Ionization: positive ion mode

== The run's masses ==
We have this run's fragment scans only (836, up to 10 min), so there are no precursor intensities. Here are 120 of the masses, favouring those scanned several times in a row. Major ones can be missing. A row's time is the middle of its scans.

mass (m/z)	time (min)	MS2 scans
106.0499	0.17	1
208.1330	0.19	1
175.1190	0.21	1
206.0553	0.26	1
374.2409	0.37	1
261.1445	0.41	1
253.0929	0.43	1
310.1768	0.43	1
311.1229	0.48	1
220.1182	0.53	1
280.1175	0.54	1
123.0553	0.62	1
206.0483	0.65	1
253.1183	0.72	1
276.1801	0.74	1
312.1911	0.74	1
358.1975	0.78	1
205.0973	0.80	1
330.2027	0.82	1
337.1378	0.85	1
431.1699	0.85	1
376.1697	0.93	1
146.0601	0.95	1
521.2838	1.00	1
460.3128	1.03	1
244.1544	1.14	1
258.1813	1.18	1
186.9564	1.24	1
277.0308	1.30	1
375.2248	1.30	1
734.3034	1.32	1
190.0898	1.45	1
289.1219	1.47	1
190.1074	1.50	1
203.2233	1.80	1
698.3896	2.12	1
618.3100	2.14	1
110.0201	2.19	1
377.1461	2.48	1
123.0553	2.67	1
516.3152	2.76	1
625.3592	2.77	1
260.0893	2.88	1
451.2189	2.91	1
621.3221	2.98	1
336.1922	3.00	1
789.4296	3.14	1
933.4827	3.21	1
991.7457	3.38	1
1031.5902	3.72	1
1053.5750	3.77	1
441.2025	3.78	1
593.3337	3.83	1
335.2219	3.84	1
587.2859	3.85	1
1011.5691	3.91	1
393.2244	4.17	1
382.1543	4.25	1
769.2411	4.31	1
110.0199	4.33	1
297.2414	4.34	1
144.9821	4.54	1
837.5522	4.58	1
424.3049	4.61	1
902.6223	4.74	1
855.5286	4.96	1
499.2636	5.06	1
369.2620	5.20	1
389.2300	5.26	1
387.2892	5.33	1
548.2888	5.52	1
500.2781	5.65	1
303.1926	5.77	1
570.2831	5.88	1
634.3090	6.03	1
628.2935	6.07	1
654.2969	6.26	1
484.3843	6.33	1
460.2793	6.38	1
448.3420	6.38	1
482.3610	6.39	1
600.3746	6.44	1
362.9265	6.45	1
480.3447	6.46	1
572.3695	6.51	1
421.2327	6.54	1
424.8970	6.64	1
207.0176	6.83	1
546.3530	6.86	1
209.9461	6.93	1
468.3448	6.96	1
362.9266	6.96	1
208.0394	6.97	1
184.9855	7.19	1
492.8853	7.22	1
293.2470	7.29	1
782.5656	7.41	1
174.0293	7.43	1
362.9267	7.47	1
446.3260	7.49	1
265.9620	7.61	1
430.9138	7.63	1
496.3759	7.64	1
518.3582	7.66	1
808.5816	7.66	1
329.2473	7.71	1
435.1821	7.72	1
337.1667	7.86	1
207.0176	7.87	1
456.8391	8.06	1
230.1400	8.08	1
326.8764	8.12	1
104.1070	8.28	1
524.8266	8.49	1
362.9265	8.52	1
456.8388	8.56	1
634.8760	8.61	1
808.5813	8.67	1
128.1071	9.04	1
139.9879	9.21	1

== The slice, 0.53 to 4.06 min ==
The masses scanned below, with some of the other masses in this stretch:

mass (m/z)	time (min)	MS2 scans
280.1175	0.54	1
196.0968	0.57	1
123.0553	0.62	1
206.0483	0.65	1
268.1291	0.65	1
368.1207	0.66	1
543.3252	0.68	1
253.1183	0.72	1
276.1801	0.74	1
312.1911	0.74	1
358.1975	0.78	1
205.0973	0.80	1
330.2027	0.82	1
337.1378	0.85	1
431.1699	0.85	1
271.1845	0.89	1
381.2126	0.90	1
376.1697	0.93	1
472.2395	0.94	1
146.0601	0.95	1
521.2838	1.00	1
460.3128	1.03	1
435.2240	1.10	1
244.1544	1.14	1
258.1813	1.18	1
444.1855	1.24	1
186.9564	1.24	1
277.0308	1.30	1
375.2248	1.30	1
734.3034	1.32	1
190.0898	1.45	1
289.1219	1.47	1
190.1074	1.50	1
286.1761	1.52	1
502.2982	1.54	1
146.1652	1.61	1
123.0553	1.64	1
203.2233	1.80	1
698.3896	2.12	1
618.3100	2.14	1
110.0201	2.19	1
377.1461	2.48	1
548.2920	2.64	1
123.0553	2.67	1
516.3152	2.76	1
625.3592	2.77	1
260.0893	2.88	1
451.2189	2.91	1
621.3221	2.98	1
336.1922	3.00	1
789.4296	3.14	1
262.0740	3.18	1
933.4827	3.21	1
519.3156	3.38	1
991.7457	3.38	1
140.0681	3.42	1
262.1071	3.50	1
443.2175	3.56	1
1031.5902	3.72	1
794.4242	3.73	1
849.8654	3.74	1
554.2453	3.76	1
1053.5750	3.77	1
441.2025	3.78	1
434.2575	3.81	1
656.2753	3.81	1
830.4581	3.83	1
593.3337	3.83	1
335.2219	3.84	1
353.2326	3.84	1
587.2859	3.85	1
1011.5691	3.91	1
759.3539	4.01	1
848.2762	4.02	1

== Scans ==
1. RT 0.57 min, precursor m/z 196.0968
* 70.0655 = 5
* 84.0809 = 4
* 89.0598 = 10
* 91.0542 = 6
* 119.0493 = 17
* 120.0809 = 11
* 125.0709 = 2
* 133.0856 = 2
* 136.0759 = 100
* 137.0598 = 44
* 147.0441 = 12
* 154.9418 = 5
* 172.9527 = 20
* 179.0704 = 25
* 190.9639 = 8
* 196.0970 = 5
Level 3: C10H13NO3 | [M+H]+ | Tyrosine methyl ester or isomer | COC(=O)C(N)Cc1ccc(O)cc1. Compound class: Carboxylic acids and derivatives.
Fragment ions: m/z 91.0542 C7H7+; m/z 119.0493 C8H7O+; m/z 136.0759 C8H10NO+; m/z 137.0598 C8H9O2+; m/z 147.0441 C9H7O2+; m/z 179.0704 C10H11O3+; m/z 196.0970 C10H14NO3+ precursor

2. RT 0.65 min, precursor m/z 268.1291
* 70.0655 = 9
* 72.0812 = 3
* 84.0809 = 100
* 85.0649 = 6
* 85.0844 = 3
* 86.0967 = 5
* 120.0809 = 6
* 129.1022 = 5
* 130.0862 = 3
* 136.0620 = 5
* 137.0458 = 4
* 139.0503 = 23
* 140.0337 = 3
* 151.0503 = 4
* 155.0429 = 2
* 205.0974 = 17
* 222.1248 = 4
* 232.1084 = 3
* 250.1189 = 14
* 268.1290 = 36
Likely formula C12H17N3O4 ([M+H]+, ion C12H18N3O4+). Estimated probability 0.98. Class: Carboxylic acids and derivatives.
Structure candidates for C12H17N3O4 [M+H]+, most likely first: NCCCCC(NC(=O)c1ccc[nH]c1=O)C(=O)O (in silico): 18%; NCCCCC(NC(=O)c1ncccc1O)C(=O)O (in silico): 4%; not listed: 78%
Fragment ions: m/z 70.0655 C4H8N+; m/z 84.0809 C5H10N+; m/z 85.0649 C5H9O+; m/z 86.0967 C5H12N+; m/z 120.0809 C8H10N+; m/z 129.1022 C6H13N2O+; m/z 139.0503 C6H7N2O2+; m/z 151.0503 C7H7N2O2+; m/z 205.0974 C11H13N2O2+; m/z 250.1189 C12H16N3O3+; m/z 268.1290 C12H18N3O4+ precursor

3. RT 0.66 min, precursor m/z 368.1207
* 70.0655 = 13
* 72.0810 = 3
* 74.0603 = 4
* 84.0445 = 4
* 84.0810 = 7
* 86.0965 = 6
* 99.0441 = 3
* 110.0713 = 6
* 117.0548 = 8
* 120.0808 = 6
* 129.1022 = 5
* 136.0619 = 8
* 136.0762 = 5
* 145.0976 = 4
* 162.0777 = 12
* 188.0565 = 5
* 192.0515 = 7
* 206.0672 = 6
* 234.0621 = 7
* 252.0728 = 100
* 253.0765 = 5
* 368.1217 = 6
Likely formula C14H17N5O7 ([M+H]+, ion C14H18N5O7+). Estimated probability 0.97. Class: Purine nucleosides.
Structure candidates for C14H17N5O7 [M+H]+, most likely first: O=C(O)CC(Nc1ncnc2c1ncn2C1CC(O)C(CO)O1)C(=O)O (in silico): 22%; not listed: 78%
Fragment ions: m/z 70.0655 C4H8N+; m/z 84.0810 C5H10N+; m/z 86.0965 C5H12N+; m/z 110.0713 C5H8N3+; m/z 117.0548 C5H9O3+; m/z 120.0808 C8H10N+; m/z 129.1022 C6H13N2O+; m/z 136.0619 C5H6N5+; m/z 136.0762 C8H10NO+; m/z 162.0777 C7H8N5+; m/z 188.0565 C8H6N5O+; m/z 192.0515 C7H6N5O2+; m/z 206.0672 C8H8N5O2+; m/z 252.0728 C9H10N5O4+; m/z 368.1217 C14H18N5O7+ precursor

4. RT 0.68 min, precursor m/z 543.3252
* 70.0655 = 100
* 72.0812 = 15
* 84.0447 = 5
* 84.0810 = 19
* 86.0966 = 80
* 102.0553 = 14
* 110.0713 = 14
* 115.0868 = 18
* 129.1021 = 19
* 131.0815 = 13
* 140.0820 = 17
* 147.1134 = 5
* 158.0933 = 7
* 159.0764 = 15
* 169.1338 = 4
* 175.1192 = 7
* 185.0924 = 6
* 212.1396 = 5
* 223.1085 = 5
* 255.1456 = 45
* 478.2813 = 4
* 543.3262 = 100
Likely formula C23H42N8O7 ([M+H]+, ion C23H43N8O7+). Estimated probability 0.96.
Fragment ions: m/z 70.0655 C4H8N+; m/z 72.0812 C4H10N+; m/z 84.0447 C4H6NO+; m/z 84.0810 C5H10N+; m/z 86.0966 C5H12N+; m/z 102.0553 C4H8NO2+; m/z 110.0713 C5H8N3+; m/z 115.0868 C5H11N2O+; m/z 129.1021 C6H13N2O+; m/z 131.0815 C5H11N2O2+; m/z 140.0820 C6H10N3O+; m/z 147.1134 C6H15N2O2+; m/z 158.0933 C6H12N3O2+; m/z 159.0764 C6H11N2O3+; m/z 169.1338 C9H17N2O+; m/z 175.1192 C6H15N4O2+; m/z 185.0924 C8H13N2O3+; m/z 212.1396 C10H18N3O2+; m/z 223.1085 C11H15N2O3+; m/z 255.1456 C11H19N4O3+; m/z 543.3262 C23H43N8O7+ precursor

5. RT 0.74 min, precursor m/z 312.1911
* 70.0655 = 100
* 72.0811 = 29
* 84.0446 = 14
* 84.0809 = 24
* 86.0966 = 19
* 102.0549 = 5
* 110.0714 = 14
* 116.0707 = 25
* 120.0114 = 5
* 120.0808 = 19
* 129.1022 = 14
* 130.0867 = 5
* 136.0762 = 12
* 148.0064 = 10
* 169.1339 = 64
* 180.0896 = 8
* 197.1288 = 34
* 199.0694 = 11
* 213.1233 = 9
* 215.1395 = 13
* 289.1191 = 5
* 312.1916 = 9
Likely formula C15H25N3O4 ([M+H]+, ion C15H26N3O4+). Estimated probability 0.98.
Fragment ions: m/z 70.0655 C4H8N+; m/z 72.0811 C4H10N+; m/z 84.0446 C4H6NO+; m/z 84.0809 C5H10N+; m/z 86.0966 C5H12N+; m/z 102.0549 C4H8NO2+; m/z 110.0714 C5H8N3+; m/z 116.0707 C5H10NO2+; m/z 120.0808 C8H10N+; m/z 129.1022 C6H13N2O+; m/z 130.0867 C6H12NO2+; m/z 136.0762 C8H10NO+; m/z 169.1339 C9H17N2O+; m/z 197.1288 C10H17N2O2+; m/z 213.1233 C10H17N2O3+; m/z 215.1395 C10H19N2O3+; m/z 312.1916 C15H26N3O4+ precursor

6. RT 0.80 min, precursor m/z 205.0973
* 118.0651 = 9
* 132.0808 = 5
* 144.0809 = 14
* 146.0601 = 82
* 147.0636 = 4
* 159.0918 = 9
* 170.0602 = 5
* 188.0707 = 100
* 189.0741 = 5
[M+H]+ of Tryptophan (C11H12N2O2); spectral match. NC(Cc1c[nH]c2ccccc12)C(=O)O The isomer O=C(O)CNCc1c[nH]c2ccccc12 fits about as well.
Fragment ions: m/z 118.0651 C8H8N+; m/z 132.0808 C9H10N+; m/z 144.0809 C10H10N+; m/z 146.0601 C9H8NO+; m/z 159.0918 C10H11N2+; m/z 170.0602 C11H8NO+; m/z 188.0707 C11H10NO2+

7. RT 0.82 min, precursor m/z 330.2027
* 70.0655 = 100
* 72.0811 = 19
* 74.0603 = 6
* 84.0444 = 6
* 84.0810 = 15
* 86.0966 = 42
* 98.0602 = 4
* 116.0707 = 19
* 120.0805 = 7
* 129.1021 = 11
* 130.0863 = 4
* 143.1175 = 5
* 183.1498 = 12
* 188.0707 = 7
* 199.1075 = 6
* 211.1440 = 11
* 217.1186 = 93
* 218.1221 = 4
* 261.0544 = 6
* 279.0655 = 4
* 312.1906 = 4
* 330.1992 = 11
[M+H]+ of C15H27N3O5; a weak lead is Ile-Pro-Thr, CCC(C)C(N)C(=O)N1CCCC1C(=O)NC(C(=O)O)C(C)O or something close to it. Estimated probability 0.60. Class: Carboxylic acids and derivatives.
Fragment ions: m/z 70.0655 C4H8N+; m/z 72.0811 C4H10N+; m/z 74.0603 C3H8NO+; m/z 84.0444 C4H6NO+; m/z 84.0810 C5H10N+; m/z 86.0966 C5H12N+; m/z 98.0602 C5H8NO+; m/z 116.0707 C5H10NO2+; m/z 120.0805 C8H10N+; m/z 129.1021 C6H13N2O+; m/z 143.1175 C7H15N2O+; m/z 183.1498 C10H19N2O+; m/z 199.1075 C9H15N2O3+; m/z 211.1440 C11H19N2O2+; m/z 217.1186 C9H17N2O4+; m/z 330.1992 C15H28N3O5+ precursor

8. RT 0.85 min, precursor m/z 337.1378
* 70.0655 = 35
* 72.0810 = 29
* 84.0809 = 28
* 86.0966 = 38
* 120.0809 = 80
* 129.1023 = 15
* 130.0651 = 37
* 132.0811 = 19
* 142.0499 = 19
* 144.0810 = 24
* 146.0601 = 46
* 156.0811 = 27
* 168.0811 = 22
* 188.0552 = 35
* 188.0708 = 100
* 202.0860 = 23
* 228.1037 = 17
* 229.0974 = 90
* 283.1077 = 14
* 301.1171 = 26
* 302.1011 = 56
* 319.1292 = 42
Likely formula C16H20N2O6 ([M+H]+, ion C16H21N2O6+). Estimated probability 0.93.
Fragment ions: m/z 70.0655 C4H8N+; m/z 72.0810 C4H10N+; m/z 84.0809 C5H10N+; m/z 86.0966 C5H12N+; m/z 120.0809 C8H10N+; m/z 129.1023 C6H13N2O+; m/z 130.0651 C9H8N+; m/z 132.0811 C9H10N+; m/z 142.0499 C6H8NO3+; m/z 144.0810 C10H10N+; m/z 146.0601 C9H8NO+; m/z 156.0811 C11H10N+; m/z 168.0811 C12H10N+; m/z 188.0552 C7H10NO5+; m/z 188.0708 C11H10NO2+; m/z 202.0860 C12H12NO2+; m/z 229.0974 C13H13N2O2+; m/z 283.1077 C16H15N2O3+; m/z 301.1171 C16H17N2O4+; m/z 302.1011 C16H16NO5+; m/z 319.1292 C16H19N2O5+

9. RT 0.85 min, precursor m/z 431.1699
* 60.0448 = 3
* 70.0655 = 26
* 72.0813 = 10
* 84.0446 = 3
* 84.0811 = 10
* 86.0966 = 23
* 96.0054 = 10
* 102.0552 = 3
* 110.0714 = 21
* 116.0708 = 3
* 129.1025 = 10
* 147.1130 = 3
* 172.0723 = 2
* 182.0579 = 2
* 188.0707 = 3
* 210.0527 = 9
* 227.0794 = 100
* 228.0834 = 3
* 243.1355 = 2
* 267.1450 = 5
Comes out with scan 6, and the two masses fit one molecule, C11H12N2O2, as [M+H]+ there and [2M+Na]+ here. So this ion is probably C22H24N4NaO4+.
Fragment ions: m/z 70.0655 C4H8N+; m/z 72.0813 C4H10N+; m/z 84.0811 C5H10N+; m/z 86.0966 C5H12N+; m/z 96.0054 C2H3NNaO2+; m/z 110.0714 C5H8N3+; m/z 129.1025 C6H13N2O+; m/z 210.0527 C11H9NNaO2+; m/z 227.0794 C11H12N2NaO2+; m/z 267.1450 C12H19N4O3+

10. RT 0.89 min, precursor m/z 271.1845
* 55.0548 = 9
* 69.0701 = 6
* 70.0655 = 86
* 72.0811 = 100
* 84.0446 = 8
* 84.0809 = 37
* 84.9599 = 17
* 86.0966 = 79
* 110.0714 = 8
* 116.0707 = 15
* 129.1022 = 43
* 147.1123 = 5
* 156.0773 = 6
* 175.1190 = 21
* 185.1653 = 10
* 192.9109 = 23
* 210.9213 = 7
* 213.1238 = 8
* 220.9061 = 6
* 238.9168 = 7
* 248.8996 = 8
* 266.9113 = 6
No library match. No formula scored well. Small ions: 86.0966 C5H12N+, 84.0809 C5H10N+, 84.0446 C4H6NO+, 72.0811 C4H10N+, 70.0655 C4H8N+, 69.0701 C5H9+, 55.0548 C4H7+. Commonly read as 86.0966 (leucine or isoleucine immonium), 84.0809 (lysine or pipecolate immonium), 70.0655 (proline immonium), though other structures fit.

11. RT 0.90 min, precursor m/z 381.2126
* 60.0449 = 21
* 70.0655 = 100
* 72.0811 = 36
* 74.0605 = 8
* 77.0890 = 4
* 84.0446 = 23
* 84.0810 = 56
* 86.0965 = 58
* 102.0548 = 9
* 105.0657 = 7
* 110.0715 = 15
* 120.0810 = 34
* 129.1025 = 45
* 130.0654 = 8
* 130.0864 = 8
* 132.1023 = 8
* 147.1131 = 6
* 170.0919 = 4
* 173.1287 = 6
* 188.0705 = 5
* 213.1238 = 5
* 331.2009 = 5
Ion formula probably C16H30N4NaO5+. This ion alone may not settle the call. Estimated probability 0.61.
Fragment ions: m/z 60.0449 C2H6NO+; m/z 70.0655 C4H8N+; m/z 72.0811 C4H10N+; m/z 74.0605 C3H8NO+; m/z 84.0446 C4H6NO+; m/z 84.0810 C5H10N+; m/z 86.0965 C5H12N+; m/z 102.0548 C4H8NO2+; m/z 105.0657 C3H9N2O2+; m/z 110.0715 C5H8N3+; m/z 120.0810 C8H10N+; m/z 129.1025 C6H13N2O+; m/z 130.0654 C9H8N+; m/z 130.0864 C6H12NO2+; m/z 132.1023 C6H14NO2+; m/z 147.1131 C6H15N2O2+; m/z 170.0919 C7H12N3O2+; m/z 173.1287 C8H17N2O2+; m/z 188.0705 C11H10NO2+; m/z 213.1238 C10H17N2O3+

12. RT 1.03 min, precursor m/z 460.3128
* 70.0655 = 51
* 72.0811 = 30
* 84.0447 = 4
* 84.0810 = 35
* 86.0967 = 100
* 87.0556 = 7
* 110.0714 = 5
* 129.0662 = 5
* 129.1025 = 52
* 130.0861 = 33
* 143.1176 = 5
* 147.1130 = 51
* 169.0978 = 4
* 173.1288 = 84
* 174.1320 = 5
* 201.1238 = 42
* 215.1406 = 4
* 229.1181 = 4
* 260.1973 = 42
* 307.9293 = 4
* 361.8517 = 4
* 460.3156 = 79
Likely formula C21H41N5O6 ([M+H]+, ion C21H42N5O6+). Estimated probability 0.98. Class: Polypeptides.
Fragment ions: m/z 70.0655 C4H8N+; m/z 72.0811 C4H10N+; m/z 84.0810 C5H10N+; m/z 86.0967 C5H12N+; m/z 87.0556 C3H7N2O+; m/z 110.0714 C5H8N3+; m/z 129.0662 C5H9N2O2+; m/z 129.1025 C6H13N2O+; m/z 130.0861 C6H12NO2+; m/z 143.1176 C7H15N2O+; m/z 147.1130 C6H15N2O2+; m/z 173.1288 C8H17N2O2+; m/z 201.1238 C9H17N2O3+; m/z 229.1181 C10H17N2O4+; m/z 260.1973 C12H26N3O3+; m/z 460.3156 C21H42N5O6+ precursor

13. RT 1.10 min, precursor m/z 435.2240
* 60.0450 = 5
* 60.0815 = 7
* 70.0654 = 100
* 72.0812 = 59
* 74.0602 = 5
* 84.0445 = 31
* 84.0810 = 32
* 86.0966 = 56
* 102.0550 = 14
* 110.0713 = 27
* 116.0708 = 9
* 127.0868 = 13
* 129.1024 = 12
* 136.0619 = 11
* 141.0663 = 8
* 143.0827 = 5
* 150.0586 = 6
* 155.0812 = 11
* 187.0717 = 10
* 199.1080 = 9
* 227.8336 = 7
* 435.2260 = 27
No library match. Tentative formulas, best first: C21H31N4O6+, score 0.25. Small ions: 141.0663 C6H9N2O2+, 136.0619 C5H6N5+, 129.1024 C6H13N2O+, 127.0868 C6H11N2O+, 116.0708 C5H10NO2+, 110.0713 C5H8N3+, 102.0550 C4H8NO2+, 86.0966 C5H12N+, 84.0810 C5H10N+, 84.0445 C4H6NO+, 74.0602 C3H8NO+, 72.0812 C4H10N+, 70.0654 C4H8N+, 60.0815 C3H10N+. Commonly read as 110.0713 (histidine immonium), 86.0966 (leucine or isoleucine immonium), 84.0810 (lysine or pipecolate immonium), though other structures fit.

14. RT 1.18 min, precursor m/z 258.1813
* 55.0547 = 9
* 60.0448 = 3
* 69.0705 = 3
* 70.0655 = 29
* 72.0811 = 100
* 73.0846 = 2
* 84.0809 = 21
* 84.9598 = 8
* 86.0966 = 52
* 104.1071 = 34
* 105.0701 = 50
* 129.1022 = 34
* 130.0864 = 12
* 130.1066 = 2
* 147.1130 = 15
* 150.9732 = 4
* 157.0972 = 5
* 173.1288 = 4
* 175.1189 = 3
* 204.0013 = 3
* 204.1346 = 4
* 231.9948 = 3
Ion formula C12H24N3O3+; adduct and structure open. This ion alone may not settle the call. Estimated probability 0.95.
Fragment ions: m/z 55.0547 C4H7+; m/z 70.0655 C4H8N+; m/z 72.0811 C4H10N+; m/z 84.0809 C5H10N+; m/z 86.0966 C5H12N+; m/z 104.1071 C5H14NO+; m/z 105.0701 C8H9+; m/z 129.1022 C6H13N2O+; m/z 130.0864 C6H12NO2+; m/z 147.1130 C6H15N2O2+; m/z 157.0972 C7H13N2O2+; m/z 173.1288 C8H17N2O2+

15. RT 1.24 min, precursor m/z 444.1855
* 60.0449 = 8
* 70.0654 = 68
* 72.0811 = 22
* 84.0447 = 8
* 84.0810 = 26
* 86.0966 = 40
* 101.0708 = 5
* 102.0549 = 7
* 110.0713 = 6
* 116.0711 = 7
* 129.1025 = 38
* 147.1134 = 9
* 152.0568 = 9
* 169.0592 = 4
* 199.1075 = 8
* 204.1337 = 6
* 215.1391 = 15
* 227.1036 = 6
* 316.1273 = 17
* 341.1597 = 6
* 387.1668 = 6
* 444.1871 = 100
Likely formula C19H27N5O6 ([M+Na]+, ion C19H27N5NaO6+). Estimated probability 0.88.
Fragment ions: m/z 60.0449 C2H6NO+; m/z 70.0654 C4H8N+; m/z 72.0811 C4H10N+; m/z 84.0447 C4H6NO+; m/z 84.0810 C5H10N+; m/z 86.0966 C5H12N+; m/z 101.0708 C4H9N2O+; m/z 102.0549 C4H8NO2+; m/z 110.0713 C5H8N3+; m/z 116.0711 C5H10NO2+; m/z 129.1025 C6H13N2O+; m/z 147.1134 C6H15N2O2+; m/z 152.0568 C5H6N5O+; m/z 169.0592 C5H10N2NaO3+; m/z 199.1075 C9H15N2O3+; m/z 204.1337 C8H18N3O3+; m/z 215.1391 C10H19N2O3+; m/z 316.1273 C14H19N3NaO4+; m/z 387.1668 C19H23N4O5+; m/z 444.1871 C19H27N5NaO6+ precursor

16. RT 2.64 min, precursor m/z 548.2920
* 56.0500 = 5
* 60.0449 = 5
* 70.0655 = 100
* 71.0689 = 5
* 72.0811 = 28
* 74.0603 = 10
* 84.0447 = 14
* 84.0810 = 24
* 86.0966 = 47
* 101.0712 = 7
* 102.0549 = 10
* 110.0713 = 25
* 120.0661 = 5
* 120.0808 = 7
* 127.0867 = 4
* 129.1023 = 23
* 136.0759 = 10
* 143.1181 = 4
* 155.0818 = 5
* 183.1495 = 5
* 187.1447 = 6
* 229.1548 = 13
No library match. No formula scored well. Small ions: 155.0818 C7H11N2O2+, 136.0759 C8H10NO+, 129.1023 C6H13N2O+, 120.0808 C8H10N+, 120.0661 C4H10NO3+, 110.0713 C5H8N3+, 102.0549 C4H8NO2+, 101.0712 C4H9N2O+, 86.0966 C5H12N+, 84.0810 C5H10N+, 84.0447 C4H6NO+, 74.0603 C3H8NO+, 72.0811 C4H10N+, 70.0655 C4H8N+, 60.0449 C2H6NO+. Commonly read as 110.0713 (histidine immonium), 86.0966 (leucine or isoleucine immonium), 84.0810 (lysine or pipecolate immonium), though other structures fit.

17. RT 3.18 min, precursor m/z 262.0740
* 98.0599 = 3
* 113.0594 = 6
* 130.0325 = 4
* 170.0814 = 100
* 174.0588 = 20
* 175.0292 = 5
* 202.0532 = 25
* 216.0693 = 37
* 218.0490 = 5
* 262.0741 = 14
Ion formula probably C10H16NO5S+. Estimated probability 0.75.
Fragment ions: m/z 113.0594 C6H9O2+; m/z 170.0814 C8H12NO3+; m/z 174.0588 C7H12NO2S+; m/z 202.0532 C8H12NO3S+; m/z 216.0693 C9H14NO3S+; m/z 218.0490 C8H12NO4S+; m/z 262.0741 C10H16NO5S+ precursor

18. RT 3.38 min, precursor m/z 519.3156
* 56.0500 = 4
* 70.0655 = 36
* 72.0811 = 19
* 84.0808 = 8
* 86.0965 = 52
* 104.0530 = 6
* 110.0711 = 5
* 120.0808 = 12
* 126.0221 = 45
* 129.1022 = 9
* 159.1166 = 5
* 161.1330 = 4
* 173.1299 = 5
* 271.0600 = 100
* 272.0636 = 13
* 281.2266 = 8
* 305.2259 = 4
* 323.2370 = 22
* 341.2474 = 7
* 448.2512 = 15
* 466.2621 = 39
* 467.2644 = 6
Ion formula probably C25H44N4NaO6+. This ion alone may not settle the call. Estimated probability 0.75.
Fragment ions: m/z 56.0500 C3H6N+; m/z 70.0655 C4H8N+; m/z 72.0811 C4H10N+; m/z 84.0808 C5H10N+; m/z 86.0965 C5H12N+; m/z 110.0711 C5H8N3+; m/z 120.0808 C8H10N+; m/z 129.1022 C6H13N2O+; m/z 159.1166 C12H15+; m/z 161.1330 C12H17+; m/z 281.2266 C21H29+; m/z 305.2259 C23H29+; m/z 323.2370 C23H31O+; m/z 341.2474 C23H33O2+

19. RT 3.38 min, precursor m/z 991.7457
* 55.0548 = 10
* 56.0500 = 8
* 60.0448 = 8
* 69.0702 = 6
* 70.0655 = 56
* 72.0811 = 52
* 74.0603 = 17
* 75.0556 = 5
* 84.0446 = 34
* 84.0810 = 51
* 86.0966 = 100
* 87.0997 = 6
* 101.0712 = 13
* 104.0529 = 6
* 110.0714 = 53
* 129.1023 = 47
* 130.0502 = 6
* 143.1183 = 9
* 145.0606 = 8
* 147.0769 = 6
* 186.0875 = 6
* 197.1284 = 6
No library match. No formula scored well. Small ions: 147.0769 C5H11N2O3+, 145.0606 C5H9N2O3+, 143.1183 C7H15N2O+, 130.0502 C5H8NO3+, 129.1023 C6H13N2O+, 110.0714 C5H8N3+, 101.0712 C4H9N2O+, 86.0966 C5H12N+, 84.0810 C5H10N+, 84.0446 C4H6NO+, 75.0556 C2H7N2O+, 74.0603 C3H8NO+, 72.0811 C4H10N+, 70.0655 C4H8N+, 69.0702 C5H9+, 60.0448 C2H6NO+, 56.0500 C3H6N+, 55.0548 C4H7+. Commonly read as 110.0714 (histidine immonium), 86.0966 (leucine or isoleucine immonium), 84.0810 (lysine or pipecolate immonium), though other structures fit.

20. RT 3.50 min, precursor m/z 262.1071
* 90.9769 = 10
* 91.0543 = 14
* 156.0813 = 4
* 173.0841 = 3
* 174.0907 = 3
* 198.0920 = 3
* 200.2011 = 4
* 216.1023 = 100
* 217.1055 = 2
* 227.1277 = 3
Likely formula C14H15NO4 ([M+H]+, ion C14H16NO4+). Estimated probability 0.95.
Fragment ions: m/z 91.0543 C7H7+; m/z 216.1023 C13H14NO2+

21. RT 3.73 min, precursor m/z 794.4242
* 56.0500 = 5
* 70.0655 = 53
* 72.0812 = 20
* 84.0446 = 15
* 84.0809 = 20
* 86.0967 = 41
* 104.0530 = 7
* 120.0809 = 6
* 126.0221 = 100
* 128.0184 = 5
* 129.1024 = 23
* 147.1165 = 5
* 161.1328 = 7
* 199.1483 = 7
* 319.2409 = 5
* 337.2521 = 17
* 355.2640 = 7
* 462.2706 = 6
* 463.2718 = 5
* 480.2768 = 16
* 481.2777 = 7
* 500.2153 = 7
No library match. No formula scored well. Small ions: 161.1328 C12H17+, 129.1024 C6H13N2O+, 120.0809 C8H10N+, 86.0967 C5H12N+, 84.0809 C5H10N+, 84.0446 C4H6NO+, 72.0812 C4H10N+, 70.0655 C4H8N+. Commonly read as 86.0967 (leucine or isoleucine immonium), 84.0809 (lysine or pipecolate immonium), 70.0655 (proline immonium), though other structures fit.

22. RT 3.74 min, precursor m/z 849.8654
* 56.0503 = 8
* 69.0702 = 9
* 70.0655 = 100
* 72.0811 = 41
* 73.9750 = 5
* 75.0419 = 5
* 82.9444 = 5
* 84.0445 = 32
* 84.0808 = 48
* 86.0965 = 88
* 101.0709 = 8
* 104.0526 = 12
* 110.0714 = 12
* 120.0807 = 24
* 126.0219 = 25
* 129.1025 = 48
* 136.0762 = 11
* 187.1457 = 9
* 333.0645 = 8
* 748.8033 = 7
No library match. No formula scored well. Small ions: 136.0762 C8H10NO+, 129.1025 C6H13N2O+, 120.0807 C8H10N+, 110.0714 C5H8N3+, 101.0709 C4H9N2O+, 86.0965 C5H12N+, 84.0808 C5H10N+, 84.0445 C4H6NO+, 72.0811 C4H10N+, 70.0655 C4H8N+, 69.0702 C5H9+, 56.0503 C3H6N+. Commonly read as 120.0807 (phenylalanine immonium), 86.0965 (leucine or isoleucine immonium), 84.0808 (lysine or pipecolate immonium), though other structures fit.

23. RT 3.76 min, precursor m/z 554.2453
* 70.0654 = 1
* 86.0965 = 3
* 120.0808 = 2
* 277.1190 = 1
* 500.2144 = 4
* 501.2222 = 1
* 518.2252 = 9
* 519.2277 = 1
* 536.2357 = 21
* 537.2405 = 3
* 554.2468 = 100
Level 4: C23H39NO14 | [M+H]+.
Fragment ions: m/z 86.0965 C5H12N+; m/z 120.0808 C8H10N+; m/z 500.2144 C23H34NO11+; m/z 518.2252 C23H36NO12+; m/z 536.2357 C23H38NO13+; m/z 554.2468 C23H40NO14+ precursor

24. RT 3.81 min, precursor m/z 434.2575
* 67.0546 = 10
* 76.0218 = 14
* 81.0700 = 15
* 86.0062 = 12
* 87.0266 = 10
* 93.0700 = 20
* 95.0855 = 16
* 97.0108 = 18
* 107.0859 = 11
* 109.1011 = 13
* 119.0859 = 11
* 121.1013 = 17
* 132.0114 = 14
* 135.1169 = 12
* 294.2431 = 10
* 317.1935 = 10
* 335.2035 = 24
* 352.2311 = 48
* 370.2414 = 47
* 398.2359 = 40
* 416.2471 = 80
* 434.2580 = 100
Likely formula C21H39NO6S ([M+H]+, ion C21H40NO6S+). Estimated probability 0.97.
Fragment ions: m/z 67.0546 C5H7+; m/z 76.0218 C2H6NS+; m/z 81.0700 C6H9+; m/z 86.0062 C3H4NS+; m/z 87.0266 C4H7S+; m/z 93.0700 C7H9+; m/z 95.0855 C7H11+; m/z 97.0108 C5H5S+; m/z 107.0859 C8H11+; m/z 109.1011 C8H13+; m/z 119.0859 C9H11+; m/z 121.1013 C9H13+; m/z 132.0114 C4H6NO2S+; m/z 135.1169 C10H15+; m/z 294.2431 C18H32NO2+; m/z 317.1935 C20H29OS+; m/z 335.2035 C20H31O2S+; m/z 352.2311 C20H34NO2S+; m/z 370.2414 C20H36NO3S+; m/z 398.2359 C21H36NO4S+; m/z 416.2471 C21H38NO5S+; m/z 434.2580 C21H40NO6S+ precursor

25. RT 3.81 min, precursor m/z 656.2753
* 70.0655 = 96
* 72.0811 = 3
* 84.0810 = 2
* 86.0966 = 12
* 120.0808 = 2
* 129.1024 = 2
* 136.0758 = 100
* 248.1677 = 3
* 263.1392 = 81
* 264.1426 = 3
Ion formula C32H42N5O8S+; adduct and structure open. Estimated probability 0.97.
Fragment ions: m/z 70.0655 C4H8N+; m/z 86.0966 C5H12N+; m/z 136.0758 C8H10NO+; m/z 263.1392 C14H19N2O3+

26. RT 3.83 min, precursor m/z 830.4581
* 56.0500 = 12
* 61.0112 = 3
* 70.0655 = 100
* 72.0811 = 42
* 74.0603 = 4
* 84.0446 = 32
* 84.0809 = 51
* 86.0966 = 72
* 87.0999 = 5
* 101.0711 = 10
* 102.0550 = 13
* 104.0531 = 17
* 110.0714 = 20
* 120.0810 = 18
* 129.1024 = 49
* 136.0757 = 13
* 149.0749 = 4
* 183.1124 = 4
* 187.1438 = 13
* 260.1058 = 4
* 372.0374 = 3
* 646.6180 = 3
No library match. No formula scored well. Small ions: 136.0757 C8H10NO+, 129.1024 C6H13N2O+, 120.0810 C8H10N+, 110.0714 C5H8N3+, 102.0550 C4H8NO2+, 101.0711 C4H9N2O+, 86.0966 C5H12N+, 84.0809 C5H10N+, 84.0446 C4H6NO+, 72.0811 C4H10N+, 70.0655 C4H8N+, 56.0500 C3H6N+. Commonly read as 120.0810 (phenylalanine immonium), 110.0714 (histidine immonium), 86.0966 (leucine or isoleucine immonium), though other structures fit.

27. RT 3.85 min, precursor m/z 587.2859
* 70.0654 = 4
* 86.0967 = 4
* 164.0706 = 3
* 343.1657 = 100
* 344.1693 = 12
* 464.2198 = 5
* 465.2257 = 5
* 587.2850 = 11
Likely formula C33H38N4O6 ([M+H]+, ion C33H39N4O6+). Estimated probability 0.97. Class: Tetrapyrroles and derivatives.
Structure candidates for C33H38N4O6 [M+H]+, most likely first: C=CC1=C(C)C(Cc2[nH]c(C=C3N=C(CC4NC(=O)C(C)=C4C=C)C(C)=C3CCC(=O)O)c(CCC(=O)O)c2C)NC1=O (in silico): 13%; not listed: 87%
Fragment ions: m/z 86.0967 C5H12N+; m/z 343.1657 C19H23N2O4+; m/z 587.2850 C33H39N4O6+ precursor

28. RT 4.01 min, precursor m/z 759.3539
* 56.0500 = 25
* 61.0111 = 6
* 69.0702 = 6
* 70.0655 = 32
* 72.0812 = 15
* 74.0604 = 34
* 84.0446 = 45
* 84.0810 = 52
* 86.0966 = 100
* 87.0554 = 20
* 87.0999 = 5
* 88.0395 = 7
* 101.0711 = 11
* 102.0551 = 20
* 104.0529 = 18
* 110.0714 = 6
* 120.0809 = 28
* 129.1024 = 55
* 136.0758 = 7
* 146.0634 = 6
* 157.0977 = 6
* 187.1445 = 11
The ion is best explained as C27H59N4O18S+.
Fragment ions: m/z 56.0500 C3H6N+; m/z 61.0111 C2H5S+; m/z 69.0702 C5H9+; m/z 70.0655 C4H8N+; m/z 72.0812 C4H10N+; m/z 74.0604 C3H8NO+; m/z 84.0446 C4H6NO+; m/z 84.0810 C5H10N+; m/z 86.0966 C5H12N+; m/z 87.0554 C3H7N2O+; m/z 88.0395 C3H6NO2+; m/z 101.0711 C4H9N2O+; m/z 102.0551 C4H8NO2+; m/z 104.0529 C4H10NS+; m/z 110.0714 C5H8N3+; m/z 120.0809 C8H10N+; m/z 129.1024 C6H13N2O+; m/z 136.0758 C8H10NO+; m/z 146.0634 C6H12NOS+; m/z 157.0977 C7H13N2O2+; m/z 187.1445 C9H19N2O2+

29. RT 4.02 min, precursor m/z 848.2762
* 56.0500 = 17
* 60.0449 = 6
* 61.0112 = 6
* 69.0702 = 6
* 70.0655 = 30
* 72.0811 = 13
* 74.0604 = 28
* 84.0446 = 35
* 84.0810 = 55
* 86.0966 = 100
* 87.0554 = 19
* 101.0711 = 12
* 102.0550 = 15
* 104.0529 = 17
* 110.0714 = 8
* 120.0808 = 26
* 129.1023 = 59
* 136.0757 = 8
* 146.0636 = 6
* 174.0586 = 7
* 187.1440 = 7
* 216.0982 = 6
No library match. No formula scored well. Small ions: 129.1023 C6H13N2O+, 120.0808 C8H10N+, 110.0714 C5H8N3+, 102.0550 C4H8NO2+, 101.0711 C4H9N2O+, 87.0554 C3H7N2O+, 86.0966 C5H12N+, 84.0810 C5H10N+, 84.0446 C4H6NO+, 74.0604 C3H8NO+, 72.0811 C4H10N+, 70.0655 C4H8N+, 69.0702 C5H9+, 60.0449 C2H6NO+, 56.0500 C3H6N+. Commonly read as 120.0808 (phenylalanine immonium), 86.0966 (leucine or isoleucine immonium), 84.0810 (lysine or pipecolate immonium), though other structures fit.

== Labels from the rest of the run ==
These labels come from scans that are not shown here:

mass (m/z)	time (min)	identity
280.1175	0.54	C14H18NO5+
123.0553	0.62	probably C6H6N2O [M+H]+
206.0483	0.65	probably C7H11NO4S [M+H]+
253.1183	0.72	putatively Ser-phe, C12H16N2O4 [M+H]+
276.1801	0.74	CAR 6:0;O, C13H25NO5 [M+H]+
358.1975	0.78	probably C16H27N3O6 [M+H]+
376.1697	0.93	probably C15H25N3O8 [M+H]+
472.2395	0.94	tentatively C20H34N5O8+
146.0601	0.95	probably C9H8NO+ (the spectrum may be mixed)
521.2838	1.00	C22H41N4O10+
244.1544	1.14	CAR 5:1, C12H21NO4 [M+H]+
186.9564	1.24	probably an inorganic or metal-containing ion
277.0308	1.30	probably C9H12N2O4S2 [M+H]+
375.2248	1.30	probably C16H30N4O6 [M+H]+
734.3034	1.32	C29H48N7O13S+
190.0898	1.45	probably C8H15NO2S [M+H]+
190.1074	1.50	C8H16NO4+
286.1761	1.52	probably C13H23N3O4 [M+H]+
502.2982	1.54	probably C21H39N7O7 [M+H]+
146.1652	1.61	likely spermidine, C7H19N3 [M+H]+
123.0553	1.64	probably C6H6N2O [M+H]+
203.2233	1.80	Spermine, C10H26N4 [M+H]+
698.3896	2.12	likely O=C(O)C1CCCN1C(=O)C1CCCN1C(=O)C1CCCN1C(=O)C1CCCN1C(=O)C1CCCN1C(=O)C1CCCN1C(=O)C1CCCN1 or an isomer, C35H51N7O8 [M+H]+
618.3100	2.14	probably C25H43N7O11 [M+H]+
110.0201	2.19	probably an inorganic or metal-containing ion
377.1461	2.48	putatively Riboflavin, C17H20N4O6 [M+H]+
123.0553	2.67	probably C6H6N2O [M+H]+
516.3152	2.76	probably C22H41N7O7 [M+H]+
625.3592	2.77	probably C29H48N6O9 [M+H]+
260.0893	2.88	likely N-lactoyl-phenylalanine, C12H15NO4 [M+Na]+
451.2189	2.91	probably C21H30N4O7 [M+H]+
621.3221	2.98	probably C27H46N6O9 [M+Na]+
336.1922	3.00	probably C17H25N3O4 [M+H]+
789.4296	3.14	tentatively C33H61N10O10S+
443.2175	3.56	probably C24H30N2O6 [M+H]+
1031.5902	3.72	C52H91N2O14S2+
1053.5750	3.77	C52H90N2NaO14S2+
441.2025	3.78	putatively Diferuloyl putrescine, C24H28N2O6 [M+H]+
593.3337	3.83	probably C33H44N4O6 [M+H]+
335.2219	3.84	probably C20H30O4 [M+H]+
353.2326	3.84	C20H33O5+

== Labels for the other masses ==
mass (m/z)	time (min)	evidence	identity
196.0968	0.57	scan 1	tentatively Tyrosine methyl ester or an isomer, C10H13NO3 [M+H]+
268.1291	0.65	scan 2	probably C12H17N3O4 [M+H]+
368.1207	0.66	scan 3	probably C14H17N5O7 [M+H]+
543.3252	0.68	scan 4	probably C23H42N8O7 [M+H]+
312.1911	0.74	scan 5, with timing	probably [M+H-H2O]+ of the molecule that gives 330.2027 (tentatively Ile-Pro-Thr or an isomer)
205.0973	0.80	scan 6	putatively Tryptophan or an isomer, C11H12N2O2 [M+H]+
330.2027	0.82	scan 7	tentatively Ile-Pro-Thr or an isomer, C15H27N3O5 [M+H]+
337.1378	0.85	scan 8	probably C16H20N2O6 [M+H]+
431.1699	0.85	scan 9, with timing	probably [2M+Na]+ of the molecule that gives 205.0973 (putatively Tryptophan or an isomer)
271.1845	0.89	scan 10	unknown
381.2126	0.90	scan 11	tentatively C16H30N4NaO5+
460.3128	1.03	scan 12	probably C21H41N5O6 [M+H]+
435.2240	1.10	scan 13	unknown
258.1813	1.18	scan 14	probably C12H24N3O3+
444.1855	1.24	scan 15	probably C19H27N5O6 [M+Na]+
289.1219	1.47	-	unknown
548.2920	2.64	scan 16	unknown
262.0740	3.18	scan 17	tentatively C10H16NO5S+
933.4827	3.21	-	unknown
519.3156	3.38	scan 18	tentatively C25H44N4NaO6+
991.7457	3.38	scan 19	unknown
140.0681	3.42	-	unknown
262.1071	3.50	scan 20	probably C14H15NO4 [M+H]+
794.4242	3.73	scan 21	unknown
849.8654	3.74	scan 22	unknown
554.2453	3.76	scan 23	probably C23H39NO14 [M+H]+
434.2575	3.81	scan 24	probably C21H39NO6S [M+H]+
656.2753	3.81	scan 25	C32H42N5O8S+
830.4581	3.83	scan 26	unknown
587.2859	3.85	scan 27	probably C33H38N4O6 [M+H]+
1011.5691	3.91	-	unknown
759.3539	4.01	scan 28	C27H59N4O18S+
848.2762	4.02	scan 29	unknown

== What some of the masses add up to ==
- At 0.80 min, 2 masses probably come from one molecule, putatively Tryptophan or an isomer (C11H12N2O2): 205.0973 [M+H]+ and 431.1699 [2M+Na]+.
- At 0.82 min, 2 masses probably come from one molecule, tentatively Ile-Pro-Thr or an isomer (C15H27N3O5): 330.2027 [M+H]+ and 312.1911 [M+H-H2O]+.